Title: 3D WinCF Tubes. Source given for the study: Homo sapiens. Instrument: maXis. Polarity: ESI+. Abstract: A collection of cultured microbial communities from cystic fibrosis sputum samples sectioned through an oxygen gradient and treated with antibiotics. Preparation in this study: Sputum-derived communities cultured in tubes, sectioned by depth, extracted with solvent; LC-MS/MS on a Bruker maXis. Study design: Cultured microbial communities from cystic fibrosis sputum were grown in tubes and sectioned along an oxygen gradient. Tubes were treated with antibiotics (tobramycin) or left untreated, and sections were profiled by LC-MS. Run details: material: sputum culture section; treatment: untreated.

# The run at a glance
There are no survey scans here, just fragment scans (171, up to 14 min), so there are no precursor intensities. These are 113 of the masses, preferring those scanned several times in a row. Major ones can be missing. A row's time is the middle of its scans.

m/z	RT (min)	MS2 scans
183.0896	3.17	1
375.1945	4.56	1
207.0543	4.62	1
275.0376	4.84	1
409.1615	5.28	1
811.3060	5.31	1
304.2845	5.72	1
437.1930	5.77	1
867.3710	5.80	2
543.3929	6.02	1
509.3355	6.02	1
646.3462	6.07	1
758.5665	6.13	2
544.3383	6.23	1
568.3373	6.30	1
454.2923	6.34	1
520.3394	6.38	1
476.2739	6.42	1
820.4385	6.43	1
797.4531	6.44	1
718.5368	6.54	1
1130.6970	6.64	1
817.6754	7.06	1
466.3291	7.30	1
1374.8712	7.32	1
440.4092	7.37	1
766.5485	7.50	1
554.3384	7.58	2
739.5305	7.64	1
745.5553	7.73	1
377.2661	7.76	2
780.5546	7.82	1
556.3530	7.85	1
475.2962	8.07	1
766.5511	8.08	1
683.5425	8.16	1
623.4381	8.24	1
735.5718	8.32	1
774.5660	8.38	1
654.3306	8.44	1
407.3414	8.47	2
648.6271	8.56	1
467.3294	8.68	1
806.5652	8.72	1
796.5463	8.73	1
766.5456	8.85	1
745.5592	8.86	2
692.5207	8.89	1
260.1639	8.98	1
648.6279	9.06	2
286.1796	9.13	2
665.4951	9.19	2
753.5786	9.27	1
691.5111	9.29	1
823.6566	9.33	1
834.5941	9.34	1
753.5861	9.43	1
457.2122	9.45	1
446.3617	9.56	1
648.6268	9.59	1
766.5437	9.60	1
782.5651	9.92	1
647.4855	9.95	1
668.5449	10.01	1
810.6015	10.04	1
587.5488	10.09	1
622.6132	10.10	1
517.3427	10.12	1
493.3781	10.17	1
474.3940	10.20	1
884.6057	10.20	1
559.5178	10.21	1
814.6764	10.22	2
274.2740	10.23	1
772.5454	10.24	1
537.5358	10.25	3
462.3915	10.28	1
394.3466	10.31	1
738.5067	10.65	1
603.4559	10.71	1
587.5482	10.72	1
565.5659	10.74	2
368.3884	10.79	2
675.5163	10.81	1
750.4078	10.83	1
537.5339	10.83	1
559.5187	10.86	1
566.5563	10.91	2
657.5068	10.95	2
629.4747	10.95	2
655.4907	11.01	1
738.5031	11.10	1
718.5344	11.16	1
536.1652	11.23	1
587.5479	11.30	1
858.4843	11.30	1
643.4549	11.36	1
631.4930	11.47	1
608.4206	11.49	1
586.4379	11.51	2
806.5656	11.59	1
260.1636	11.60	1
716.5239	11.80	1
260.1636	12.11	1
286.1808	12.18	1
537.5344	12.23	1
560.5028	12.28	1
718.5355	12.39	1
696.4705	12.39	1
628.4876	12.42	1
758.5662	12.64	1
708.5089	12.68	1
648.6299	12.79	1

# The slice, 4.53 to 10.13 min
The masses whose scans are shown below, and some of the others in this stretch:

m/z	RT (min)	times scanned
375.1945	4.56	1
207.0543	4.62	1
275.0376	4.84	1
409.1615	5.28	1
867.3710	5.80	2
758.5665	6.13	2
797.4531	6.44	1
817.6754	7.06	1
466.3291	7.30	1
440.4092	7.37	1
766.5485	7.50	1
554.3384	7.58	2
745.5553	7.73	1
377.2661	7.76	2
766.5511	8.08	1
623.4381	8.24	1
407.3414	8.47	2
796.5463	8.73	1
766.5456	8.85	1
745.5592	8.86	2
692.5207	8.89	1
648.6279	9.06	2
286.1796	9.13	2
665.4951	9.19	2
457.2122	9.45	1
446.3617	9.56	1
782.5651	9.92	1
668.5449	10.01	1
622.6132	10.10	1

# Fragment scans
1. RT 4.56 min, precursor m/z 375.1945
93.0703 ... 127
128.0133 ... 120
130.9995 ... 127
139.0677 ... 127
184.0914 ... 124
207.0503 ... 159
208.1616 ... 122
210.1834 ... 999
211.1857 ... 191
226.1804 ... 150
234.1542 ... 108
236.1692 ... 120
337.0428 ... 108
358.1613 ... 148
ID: Fragments with one fitting formula: 93.0703 C7H9+.

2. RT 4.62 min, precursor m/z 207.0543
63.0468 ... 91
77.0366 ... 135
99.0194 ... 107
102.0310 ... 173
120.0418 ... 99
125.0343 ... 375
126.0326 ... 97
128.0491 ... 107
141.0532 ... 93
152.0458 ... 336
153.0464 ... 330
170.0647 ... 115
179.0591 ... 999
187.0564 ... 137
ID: Tentative composition C13H7N2O+. Much of the strong signal is not assigned to this ion.

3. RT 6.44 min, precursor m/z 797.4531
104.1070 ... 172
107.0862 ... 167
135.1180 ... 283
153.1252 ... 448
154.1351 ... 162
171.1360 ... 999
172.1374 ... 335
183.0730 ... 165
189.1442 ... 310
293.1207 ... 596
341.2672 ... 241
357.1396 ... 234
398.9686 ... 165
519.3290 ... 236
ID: Fragments with one fitting formula: 107.0862 C8H11+, 104.1070 C5H14NO+.

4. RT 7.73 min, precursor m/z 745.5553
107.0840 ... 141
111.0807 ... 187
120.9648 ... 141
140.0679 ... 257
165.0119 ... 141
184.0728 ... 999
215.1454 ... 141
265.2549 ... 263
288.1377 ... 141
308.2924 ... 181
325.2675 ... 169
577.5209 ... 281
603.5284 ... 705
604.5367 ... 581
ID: Losses from the precursor: C2H8NO4P to 604.5367.

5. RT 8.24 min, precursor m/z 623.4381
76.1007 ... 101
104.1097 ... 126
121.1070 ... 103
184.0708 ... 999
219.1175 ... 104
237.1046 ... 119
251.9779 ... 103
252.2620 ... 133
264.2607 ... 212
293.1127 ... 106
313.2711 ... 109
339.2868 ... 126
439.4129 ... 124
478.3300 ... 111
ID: Tentatively the lipid PC 23:1 (C31H60NO8P, [M+NH4]+). Confidence 0.57.
Annotated peaks: m/z 478.3300 C24H49NO6P+; m/z 339.2868 C21H39O3+; m/z 313.2711 C19H37O3+; m/z 219.1175 C17H15+

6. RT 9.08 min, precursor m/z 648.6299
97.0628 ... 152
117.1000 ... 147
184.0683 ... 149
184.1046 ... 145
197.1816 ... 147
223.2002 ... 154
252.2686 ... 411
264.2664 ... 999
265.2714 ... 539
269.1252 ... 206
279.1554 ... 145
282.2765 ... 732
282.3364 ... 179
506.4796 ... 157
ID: Lipid: Cer 18:1;O2/24:1 (C42H81NO3, [M+H]+).
Annotated peaks: m/z 282.2765 C18H36NO+; m/z 264.2664 C18H34N+; m/z 252.2686 C17H34N+

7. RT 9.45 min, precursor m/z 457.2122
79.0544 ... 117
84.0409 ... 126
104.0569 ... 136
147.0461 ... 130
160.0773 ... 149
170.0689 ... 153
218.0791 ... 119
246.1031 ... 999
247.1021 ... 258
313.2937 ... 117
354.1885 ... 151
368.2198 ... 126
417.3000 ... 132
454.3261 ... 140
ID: Fragments with one fitting formula: 79.0544 C6H7+.

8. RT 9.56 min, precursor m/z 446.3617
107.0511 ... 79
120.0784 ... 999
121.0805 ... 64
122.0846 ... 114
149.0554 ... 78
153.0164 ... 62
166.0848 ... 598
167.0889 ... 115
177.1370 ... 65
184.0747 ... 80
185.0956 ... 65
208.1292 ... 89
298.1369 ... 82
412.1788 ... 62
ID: C28H48NO3+; most likely C28H47NO3 as [M+H]+. No structure assigned. Confidence 0.94.
Annotated peaks: m/z 185.0956 C13H13O+; m/z 166.0848 C9H12NO2+
Candidates for C28H47NO3 [M+H]+, with the chance of each: 2-(nonadecanoylamino)-3-phenylpropanoic acid, CCCCCCCCCCCCCCCCCCC(=O)NC(Cc1ccccc1)C(=O)O (in silico) 0.11; methyl (2S)-2-(octadecanoylamino)-3-phenylpropanoate, CCCCCCCCCCCCCCCCCC(=O)NC(Cc1ccccc1)C(=O)OC (in silico) 0.07; not listed 0.82

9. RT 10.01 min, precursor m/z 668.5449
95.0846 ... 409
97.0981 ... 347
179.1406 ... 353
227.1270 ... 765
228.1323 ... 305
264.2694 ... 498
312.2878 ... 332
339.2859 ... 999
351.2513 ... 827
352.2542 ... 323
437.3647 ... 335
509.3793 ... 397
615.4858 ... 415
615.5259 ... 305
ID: Tentative composition C39H74NO7+.

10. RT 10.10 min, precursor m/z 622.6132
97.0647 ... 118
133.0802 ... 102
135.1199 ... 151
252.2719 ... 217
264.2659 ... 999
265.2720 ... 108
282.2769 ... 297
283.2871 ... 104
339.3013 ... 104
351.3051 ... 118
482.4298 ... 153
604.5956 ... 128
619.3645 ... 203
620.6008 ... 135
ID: Cer 18:1;O2/22:0, C40H79NO3, [M+H]+; ceramide by its class-specific fragments.
Annotated peaks: m/z 604.5956 C40H78NO2+; m/z 339.3013 C25H39+; m/z 282.2769 C18H36NO+; m/z 264.2659 C18H34N+; m/z 97.0647 C6H9O+

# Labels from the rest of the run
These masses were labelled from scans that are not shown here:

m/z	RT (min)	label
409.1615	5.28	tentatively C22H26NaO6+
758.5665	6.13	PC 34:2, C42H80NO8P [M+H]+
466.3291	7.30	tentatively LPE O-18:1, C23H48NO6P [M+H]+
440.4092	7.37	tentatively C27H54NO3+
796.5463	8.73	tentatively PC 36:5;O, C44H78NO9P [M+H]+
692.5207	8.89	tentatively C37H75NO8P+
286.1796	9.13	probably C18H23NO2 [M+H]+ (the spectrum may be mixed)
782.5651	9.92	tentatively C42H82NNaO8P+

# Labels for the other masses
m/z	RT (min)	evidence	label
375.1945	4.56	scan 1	unassigned
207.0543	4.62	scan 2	tentatively C13H7N2O+ (the spectrum may be mixed)
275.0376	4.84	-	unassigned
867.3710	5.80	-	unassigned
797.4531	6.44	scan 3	unassigned
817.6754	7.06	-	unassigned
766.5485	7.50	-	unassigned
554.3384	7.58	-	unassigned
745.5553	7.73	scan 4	unassigned
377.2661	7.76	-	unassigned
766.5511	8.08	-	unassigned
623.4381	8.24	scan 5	tentatively PC 23:1, C31H60NO8P [M+NH4]+
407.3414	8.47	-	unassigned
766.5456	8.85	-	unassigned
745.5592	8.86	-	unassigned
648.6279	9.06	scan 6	Cer 18:1;O2/24:1, C42H81NO3 [M+H]+
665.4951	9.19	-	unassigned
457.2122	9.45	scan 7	unassigned
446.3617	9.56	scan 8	probably C28H47NO3 [M+H]+
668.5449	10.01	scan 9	tentatively C39H74NO7+
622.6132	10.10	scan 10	Cer 18:1;O2/22:0, C40H79NO3 [M+H]+